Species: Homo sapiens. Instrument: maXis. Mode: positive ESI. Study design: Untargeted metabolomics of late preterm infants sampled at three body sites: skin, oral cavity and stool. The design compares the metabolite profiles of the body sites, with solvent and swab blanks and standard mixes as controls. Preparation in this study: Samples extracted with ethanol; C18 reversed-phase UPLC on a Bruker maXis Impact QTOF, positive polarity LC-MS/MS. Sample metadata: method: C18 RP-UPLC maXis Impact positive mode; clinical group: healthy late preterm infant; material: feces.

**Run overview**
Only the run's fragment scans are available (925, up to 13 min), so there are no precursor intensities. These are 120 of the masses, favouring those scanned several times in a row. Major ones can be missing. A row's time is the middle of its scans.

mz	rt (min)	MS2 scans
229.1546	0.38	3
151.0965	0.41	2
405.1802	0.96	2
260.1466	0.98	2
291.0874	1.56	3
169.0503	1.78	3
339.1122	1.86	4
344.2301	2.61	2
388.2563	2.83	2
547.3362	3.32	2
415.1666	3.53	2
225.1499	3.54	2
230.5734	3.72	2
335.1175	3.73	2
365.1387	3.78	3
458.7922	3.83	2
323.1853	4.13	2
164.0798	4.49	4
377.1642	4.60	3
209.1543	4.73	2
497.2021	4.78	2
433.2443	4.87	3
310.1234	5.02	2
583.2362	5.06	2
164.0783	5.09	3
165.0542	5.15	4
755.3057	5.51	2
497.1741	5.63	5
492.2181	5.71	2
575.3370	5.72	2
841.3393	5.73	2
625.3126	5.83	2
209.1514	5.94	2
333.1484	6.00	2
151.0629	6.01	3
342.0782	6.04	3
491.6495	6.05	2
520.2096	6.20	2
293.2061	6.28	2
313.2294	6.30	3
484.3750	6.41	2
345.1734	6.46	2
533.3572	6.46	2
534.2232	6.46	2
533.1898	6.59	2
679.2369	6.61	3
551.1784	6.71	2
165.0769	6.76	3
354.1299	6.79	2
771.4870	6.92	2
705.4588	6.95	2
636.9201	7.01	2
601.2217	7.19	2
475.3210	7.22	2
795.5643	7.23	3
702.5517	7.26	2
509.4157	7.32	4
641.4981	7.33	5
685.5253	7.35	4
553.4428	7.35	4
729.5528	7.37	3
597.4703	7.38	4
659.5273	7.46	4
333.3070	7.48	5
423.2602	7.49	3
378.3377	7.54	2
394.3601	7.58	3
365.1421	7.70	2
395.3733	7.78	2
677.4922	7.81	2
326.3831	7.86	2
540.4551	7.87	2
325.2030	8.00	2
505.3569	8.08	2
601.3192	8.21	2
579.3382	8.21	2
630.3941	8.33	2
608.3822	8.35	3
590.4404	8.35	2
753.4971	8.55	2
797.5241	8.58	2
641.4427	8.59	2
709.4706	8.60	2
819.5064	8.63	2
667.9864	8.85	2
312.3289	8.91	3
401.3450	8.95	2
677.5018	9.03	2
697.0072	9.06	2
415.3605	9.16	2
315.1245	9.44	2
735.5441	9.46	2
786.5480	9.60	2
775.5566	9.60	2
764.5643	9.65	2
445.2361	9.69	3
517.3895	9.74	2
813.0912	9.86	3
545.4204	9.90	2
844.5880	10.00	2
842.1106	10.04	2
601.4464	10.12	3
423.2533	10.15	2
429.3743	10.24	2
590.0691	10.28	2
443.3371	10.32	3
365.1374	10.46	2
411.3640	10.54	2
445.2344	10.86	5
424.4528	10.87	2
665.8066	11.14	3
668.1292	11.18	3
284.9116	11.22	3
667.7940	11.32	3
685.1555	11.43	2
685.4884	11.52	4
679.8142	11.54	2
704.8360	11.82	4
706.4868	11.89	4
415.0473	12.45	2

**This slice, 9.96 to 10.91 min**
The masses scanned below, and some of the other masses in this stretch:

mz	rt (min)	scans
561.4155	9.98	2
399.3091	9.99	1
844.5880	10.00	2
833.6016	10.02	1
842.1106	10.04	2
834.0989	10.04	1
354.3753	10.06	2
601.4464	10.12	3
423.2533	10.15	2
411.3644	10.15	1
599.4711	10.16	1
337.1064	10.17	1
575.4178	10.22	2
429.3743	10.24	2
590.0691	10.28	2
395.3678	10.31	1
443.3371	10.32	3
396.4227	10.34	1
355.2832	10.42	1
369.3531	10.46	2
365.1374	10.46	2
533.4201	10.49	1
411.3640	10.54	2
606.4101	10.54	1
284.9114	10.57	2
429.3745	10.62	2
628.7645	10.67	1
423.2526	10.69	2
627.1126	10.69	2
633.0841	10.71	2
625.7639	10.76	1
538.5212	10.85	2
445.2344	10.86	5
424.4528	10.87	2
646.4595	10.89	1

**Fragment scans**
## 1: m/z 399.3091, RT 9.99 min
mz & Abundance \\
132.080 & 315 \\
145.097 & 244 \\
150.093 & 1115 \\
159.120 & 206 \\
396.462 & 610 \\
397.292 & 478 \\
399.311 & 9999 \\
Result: By mass alone: 150.093 C9H12NO+, 145.097 C6H13N2O2+. No formula scored well. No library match.

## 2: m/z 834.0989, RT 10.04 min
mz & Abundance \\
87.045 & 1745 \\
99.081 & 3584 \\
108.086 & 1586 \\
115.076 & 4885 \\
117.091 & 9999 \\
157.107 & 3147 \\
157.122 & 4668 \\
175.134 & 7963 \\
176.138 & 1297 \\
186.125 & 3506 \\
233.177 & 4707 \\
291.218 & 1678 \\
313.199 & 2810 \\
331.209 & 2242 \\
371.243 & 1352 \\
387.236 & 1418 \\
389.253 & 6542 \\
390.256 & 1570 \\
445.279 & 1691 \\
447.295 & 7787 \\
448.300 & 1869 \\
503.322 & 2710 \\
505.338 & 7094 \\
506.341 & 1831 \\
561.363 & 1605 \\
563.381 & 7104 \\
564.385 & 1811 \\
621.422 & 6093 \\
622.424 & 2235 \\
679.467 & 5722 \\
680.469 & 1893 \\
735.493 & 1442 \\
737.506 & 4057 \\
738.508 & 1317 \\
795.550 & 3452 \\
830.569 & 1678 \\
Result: By mass alone: 87.045 C4H7O2+. No formula scored well. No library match.

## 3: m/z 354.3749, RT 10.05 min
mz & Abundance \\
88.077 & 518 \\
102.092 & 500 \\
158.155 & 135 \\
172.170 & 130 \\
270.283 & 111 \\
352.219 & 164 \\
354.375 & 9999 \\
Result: Ion C23H48NO+, likely [M+H]+ of C23H47NO; structure open. Class: Fatty Acyls. A better scan would help confirm this.
Fragment ions: 88.077 C4H10NO+; 102.092 C5H12NO+; 158.155 C9H20NO+; 172.170 C10H22NO+; 354.375 C23H48NO+ (precursor)
Possible structures for C23H47NO [M+H]+ (probability): N,N-dimethylhenicosanamide, CCCCCCCCCCCCCCCCCCCCC(=O)N(C)C (9%); N-methyldocosanamide, CCCCCCCCCCCCCCCCCCCCCC(=O)NC (3%); other (88%)

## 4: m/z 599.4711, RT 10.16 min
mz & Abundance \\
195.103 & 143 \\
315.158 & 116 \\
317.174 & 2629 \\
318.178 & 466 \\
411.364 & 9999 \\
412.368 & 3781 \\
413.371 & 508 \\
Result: Ion C38H63O5+, likely [M+H]+ of C38H62O5; structure open.
Fragment ions: 317.174 C19H25O4+; 411.364 C29H47O+
Possible structures for C38H62O5 [M+H]+ (probability): CCC(CCC(C)C1CCC2C3C(=O)C=C4CC(OC(=O)CCCCCCCC(=O)O)CCC4(C)C3CCC12C)C(C)C (in silico) (15%); other (85%)

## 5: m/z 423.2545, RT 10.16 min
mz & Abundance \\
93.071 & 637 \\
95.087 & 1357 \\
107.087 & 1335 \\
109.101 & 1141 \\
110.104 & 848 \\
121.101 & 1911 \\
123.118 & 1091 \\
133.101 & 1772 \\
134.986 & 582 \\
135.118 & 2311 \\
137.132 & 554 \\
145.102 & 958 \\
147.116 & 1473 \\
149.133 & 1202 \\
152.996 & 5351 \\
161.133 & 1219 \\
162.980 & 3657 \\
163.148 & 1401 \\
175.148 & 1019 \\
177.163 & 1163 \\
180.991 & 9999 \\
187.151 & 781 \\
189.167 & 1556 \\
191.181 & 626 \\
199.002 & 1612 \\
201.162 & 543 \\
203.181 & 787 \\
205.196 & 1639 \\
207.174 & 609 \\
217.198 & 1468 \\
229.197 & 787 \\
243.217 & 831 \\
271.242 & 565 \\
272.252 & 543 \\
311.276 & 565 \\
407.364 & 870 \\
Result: Ion C20H40O7P+, likely [M+H]+ of C20H39O7P; structure open. A better scan would help confirm this.
Fragment ions: 93.071 C7H9+; 95.087 C7H11+; 107.087 C8H11+; 109.101 C8H13+; 121.101 C9H13+; 123.118 C9H15+; 133.101 C10H13+; 135.118 C10H15+; 137.132 C10H17+; 145.102 C11H13+; 147.116 C11H15+; 149.133 C11H17+; 152.996 C3H6O5P+; 161.133 C12H17+; 162.980 C4H4O5P+; 163.148 C12H19+; 175.148 C13H19+; 180.991 C4H6O6P+; 191.181 C14H23+; 199.002 C4H8O7P+; 203.181 C15H23+; 205.196 C15H25+; 217.198 C16H25+; 229.197 C17H25+
Possible structures for C20H39O7P [M+H]+ (probability): dibutyl 2-dibutoxyphosphorylbutanedioate, CCCCOC(=O)CC(C(=O)OCCCC)P(=O)(OCCCC)OCCCC (30%); (1,4-dioctoxy-1,4-dioxobutan-2-yl)phosphonic acid, CCCCCCCCOC(=O)CC(C(=O)OCCCCCCCC)P(=O)(O)O (11%); other (59%)

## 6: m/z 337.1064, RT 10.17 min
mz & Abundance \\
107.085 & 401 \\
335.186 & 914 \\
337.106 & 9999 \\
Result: Ion formula probably C18H18NaO5+. A better scan would help confirm this.

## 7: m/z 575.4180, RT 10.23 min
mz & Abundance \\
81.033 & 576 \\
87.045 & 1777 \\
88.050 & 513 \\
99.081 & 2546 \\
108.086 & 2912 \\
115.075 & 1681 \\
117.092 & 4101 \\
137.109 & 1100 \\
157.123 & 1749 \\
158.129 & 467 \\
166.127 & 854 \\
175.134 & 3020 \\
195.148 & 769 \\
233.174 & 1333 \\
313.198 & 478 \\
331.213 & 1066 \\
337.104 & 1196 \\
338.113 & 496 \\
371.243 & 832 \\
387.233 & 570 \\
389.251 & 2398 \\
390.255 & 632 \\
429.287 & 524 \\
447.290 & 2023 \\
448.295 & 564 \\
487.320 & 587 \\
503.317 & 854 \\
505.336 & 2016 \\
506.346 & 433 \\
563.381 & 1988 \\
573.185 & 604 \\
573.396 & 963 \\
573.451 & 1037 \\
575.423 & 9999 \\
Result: By mass alone: 137.109 C8H13N2+, 87.045 C4H7O2+. No formula scored well. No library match.

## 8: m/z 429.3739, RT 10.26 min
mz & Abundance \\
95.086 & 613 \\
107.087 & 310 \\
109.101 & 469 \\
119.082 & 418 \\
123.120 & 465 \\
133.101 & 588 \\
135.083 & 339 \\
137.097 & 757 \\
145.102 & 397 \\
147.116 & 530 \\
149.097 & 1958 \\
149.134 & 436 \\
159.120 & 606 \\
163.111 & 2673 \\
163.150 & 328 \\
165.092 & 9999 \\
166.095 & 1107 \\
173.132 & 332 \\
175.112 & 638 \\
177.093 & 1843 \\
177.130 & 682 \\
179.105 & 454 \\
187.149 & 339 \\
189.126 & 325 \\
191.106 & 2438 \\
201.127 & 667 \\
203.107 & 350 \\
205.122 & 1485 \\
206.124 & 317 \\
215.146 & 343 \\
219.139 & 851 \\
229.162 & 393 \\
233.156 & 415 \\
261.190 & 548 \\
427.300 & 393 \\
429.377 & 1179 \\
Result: Ion C29H49O2+, likely [M+H]+ of C29H48O2; structure open. Class: Prenol lipids.
Fragment ions: 95.086 C7H11+; 109.101 C8H13+; 133.101 C10H13+; 137.097 C9H13O+; 149.097 C10H13O+; 149.134 C11H17+; 163.111 C11H15O+; 165.092 C10H13O2+; 175.112 C12H15O+; 177.093 C11H13O2+; 191.106 C12H15O2+; 201.127 C14H17O+; 205.122 C13H17O2+; 219.139 C14H19O2+; 233.156 C15H21O2+; 429.377 C29H49O2+ (precursor)

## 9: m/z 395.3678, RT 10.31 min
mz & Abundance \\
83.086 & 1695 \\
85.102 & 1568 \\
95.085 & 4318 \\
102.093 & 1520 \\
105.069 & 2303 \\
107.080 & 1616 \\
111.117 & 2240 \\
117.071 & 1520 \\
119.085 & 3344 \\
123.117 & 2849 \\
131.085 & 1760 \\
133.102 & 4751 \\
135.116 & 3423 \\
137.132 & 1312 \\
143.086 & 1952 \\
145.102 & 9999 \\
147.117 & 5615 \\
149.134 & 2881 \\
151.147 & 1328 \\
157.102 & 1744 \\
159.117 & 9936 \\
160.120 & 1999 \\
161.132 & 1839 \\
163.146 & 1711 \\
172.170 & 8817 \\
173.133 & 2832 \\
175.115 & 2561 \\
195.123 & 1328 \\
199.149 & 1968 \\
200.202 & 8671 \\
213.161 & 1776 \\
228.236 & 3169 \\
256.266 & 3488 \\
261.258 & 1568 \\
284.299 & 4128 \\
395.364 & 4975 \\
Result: Ion formula probably C29H47+.
Fragment ions: 83.086 C6H11+; 85.102 C6H13+; 95.085 C7H11+; 111.117 C8H15+; 117.071 C9H9+; 119.085 C9H11+; 123.117 C9H15+; 131.085 C10H11+; 133.102 C10H13+; 135.116 C10H15+; 143.086 C11H11+; 145.102 C11H13+; 147.117 C11H15+; 149.134 C11H17+; 157.102 C12H13+; 159.117 C12H15+; 173.133 C13H17+; 199.149 C15H19+; 261.258 C19H33+

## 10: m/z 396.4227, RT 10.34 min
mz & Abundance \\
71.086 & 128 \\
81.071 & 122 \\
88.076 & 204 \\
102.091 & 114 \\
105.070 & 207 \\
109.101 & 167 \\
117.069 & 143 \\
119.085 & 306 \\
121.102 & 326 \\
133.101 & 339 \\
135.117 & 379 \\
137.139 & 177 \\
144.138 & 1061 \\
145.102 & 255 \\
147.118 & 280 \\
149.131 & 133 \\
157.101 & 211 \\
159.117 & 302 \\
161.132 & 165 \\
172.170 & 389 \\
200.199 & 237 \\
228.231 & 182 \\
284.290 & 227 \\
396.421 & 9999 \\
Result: Ion formula probably C26H54NO+. A better scan would help confirm this.

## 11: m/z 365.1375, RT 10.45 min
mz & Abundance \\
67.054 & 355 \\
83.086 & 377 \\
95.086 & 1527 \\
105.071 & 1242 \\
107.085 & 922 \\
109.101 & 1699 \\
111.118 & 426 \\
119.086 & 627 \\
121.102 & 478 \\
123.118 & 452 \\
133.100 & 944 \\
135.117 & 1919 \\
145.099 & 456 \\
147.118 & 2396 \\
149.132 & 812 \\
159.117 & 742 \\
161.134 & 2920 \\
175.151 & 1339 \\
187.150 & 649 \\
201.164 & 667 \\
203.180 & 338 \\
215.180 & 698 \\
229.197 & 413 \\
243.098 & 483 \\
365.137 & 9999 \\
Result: Ion formula probably C20H22NaO5+.
Fragment ions: 67.054 C5H7+; 83.086 C6H11+; 95.086 C7H11+; 105.071 C8H9+; 107.085 C8H11+; 109.101 C8H13+; 111.118 C8H15+; 119.086 C9H11+; 121.102 C9H13+; 123.118 C9H15+; 135.117 C10H15+; 147.118 C11H15+; 149.132 C11H17+; 159.117 C12H15+; 161.134 C12H17+; 187.150 C14H19+; 365.137 C20H22NaO5+ (precursor)
Possible structures for C20H22O5 [M+Na]+ (probability): Di(propylene glycol) dibenzoate, CC(COCC(C)OC(=O)c1ccccc1)OC(=O)c1ccccc1 (14%); (5-benzoyloxy-3-hydroxy-3-methylpentyl) benzoate, CC(O)(CCOC(=O)c1ccccc1)CCOC(=O)c1ccccc1 (4%); other (82%)

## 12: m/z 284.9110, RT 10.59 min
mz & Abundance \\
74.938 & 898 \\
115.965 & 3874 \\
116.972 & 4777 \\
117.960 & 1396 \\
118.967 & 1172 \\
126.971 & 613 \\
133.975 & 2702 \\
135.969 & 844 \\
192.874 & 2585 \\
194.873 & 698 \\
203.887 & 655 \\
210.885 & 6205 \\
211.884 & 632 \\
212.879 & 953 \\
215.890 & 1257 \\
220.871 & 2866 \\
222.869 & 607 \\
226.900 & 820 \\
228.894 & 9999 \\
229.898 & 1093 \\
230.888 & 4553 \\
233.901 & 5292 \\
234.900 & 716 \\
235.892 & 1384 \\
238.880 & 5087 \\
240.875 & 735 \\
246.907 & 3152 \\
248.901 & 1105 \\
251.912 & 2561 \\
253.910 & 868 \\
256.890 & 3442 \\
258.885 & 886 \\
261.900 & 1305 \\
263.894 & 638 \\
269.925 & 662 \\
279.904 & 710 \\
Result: Likely inorganic or metal-containing ion.

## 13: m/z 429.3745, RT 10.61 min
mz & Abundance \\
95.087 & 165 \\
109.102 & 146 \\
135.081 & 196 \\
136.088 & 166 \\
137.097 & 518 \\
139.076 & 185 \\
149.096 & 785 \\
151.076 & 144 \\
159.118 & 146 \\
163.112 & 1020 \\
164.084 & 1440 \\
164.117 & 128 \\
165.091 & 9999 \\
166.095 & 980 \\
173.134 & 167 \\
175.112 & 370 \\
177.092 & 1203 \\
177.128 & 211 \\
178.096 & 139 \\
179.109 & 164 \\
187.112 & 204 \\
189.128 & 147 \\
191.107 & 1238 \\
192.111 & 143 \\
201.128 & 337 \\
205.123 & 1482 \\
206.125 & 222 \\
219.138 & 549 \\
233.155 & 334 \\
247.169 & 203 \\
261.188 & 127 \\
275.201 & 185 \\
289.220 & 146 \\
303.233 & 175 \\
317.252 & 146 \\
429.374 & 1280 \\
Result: Ion C29H49O2+, likely [M+H]+ of C29H48O2; structure open. Class: Prenol lipids.
Fragment ions: 137.097 C9H13O+; 149.096 C10H13O+; 163.112 C11H15O+; 165.091 C10H13O2+; 177.092 C11H13O2+; 191.107 C12H15O2+; 205.123 C13H17O2+; 219.138 C14H19O2+; 429.374 C29H49O2+ (precursor)

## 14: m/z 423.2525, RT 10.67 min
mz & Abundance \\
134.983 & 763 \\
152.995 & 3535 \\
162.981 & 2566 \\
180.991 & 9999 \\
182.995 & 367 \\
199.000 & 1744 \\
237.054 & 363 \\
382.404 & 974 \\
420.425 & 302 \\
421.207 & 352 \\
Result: Tentatively dibutyl 2-dibutoxyphosphorylbutanedioate, CCCCOC(=O)CC(C(=O)OCCCC)P(=O)(OCCCC)OCCCC (C20H39O7P, [M+H]+). Class: Organic phosphonic acids and derivatives.
Fragment ions: 152.995 C3H6O5P+; 162.981 C4H4O5P+; 180.991 C4H6O6P+; 199.000 C4H8O7P+
Possible structures for C20H39O7P [M+H]+ (probability): dibutyl 2-dibutoxyphosphorylbutanedioate, CCCCOC(=O)CC(C(=O)OCCCC)P(=O)(OCCCC)OCCCC (63%); other (37%)

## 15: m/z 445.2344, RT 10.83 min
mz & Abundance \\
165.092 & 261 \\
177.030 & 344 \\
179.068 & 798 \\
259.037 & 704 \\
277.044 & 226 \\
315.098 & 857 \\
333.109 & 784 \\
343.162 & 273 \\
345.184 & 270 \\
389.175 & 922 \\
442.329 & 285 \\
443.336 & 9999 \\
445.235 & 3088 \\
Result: Ion formula probably C20H39NaO7P+. Much of the strong signal is not assigned to this ion.

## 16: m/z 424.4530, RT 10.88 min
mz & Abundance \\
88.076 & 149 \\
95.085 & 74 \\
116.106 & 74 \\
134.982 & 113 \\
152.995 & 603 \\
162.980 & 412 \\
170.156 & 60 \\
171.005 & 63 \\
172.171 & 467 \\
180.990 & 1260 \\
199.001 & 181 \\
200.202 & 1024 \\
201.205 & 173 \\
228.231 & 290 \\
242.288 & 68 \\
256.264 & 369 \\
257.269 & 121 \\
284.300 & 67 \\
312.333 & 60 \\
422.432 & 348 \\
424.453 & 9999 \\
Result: Ion formula C28H58NO+; adduct and structure open. A better scan would help confirm this.

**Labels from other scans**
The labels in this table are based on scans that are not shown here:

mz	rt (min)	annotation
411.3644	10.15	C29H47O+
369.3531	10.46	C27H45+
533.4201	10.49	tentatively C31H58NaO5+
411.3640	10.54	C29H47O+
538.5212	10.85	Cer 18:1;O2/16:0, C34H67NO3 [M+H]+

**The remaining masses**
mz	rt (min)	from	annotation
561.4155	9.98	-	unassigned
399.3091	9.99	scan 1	unassigned
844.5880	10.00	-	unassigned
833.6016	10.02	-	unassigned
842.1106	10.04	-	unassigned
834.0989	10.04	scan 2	unassigned
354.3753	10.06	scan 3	probably C23H47NO [M+H]+
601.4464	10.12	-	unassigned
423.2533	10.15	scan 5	probably C20H39O7P [M+H]+
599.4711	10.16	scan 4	probably C38H62O5 [M+H]+
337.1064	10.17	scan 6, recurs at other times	tentatively C18H18NaO5+ (perhaps background, or a peak's tail)
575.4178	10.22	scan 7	unassigned
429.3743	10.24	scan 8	probably C29H48O2 [M+H]+
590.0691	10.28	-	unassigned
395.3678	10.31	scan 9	tentatively C29H47+
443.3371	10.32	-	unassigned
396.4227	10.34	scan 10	tentatively C26H54NO+
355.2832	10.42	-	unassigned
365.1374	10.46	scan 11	tentatively C20H22NaO5+
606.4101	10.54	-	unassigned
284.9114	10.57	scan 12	probably an inorganic or metal-containing ion
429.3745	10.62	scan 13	probably C29H48O2 [M+H]+
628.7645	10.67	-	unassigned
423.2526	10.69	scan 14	tentatively dibutyl 2-dibutoxyphosphorylbutanedioate, C20H39O7P [M+H]+, usually a lab contaminant
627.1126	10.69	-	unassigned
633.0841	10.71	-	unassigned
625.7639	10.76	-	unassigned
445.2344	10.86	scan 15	tentatively C20H39NaO7P+ (the spectrum may be mixed)
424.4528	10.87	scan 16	probably C28H58NO+
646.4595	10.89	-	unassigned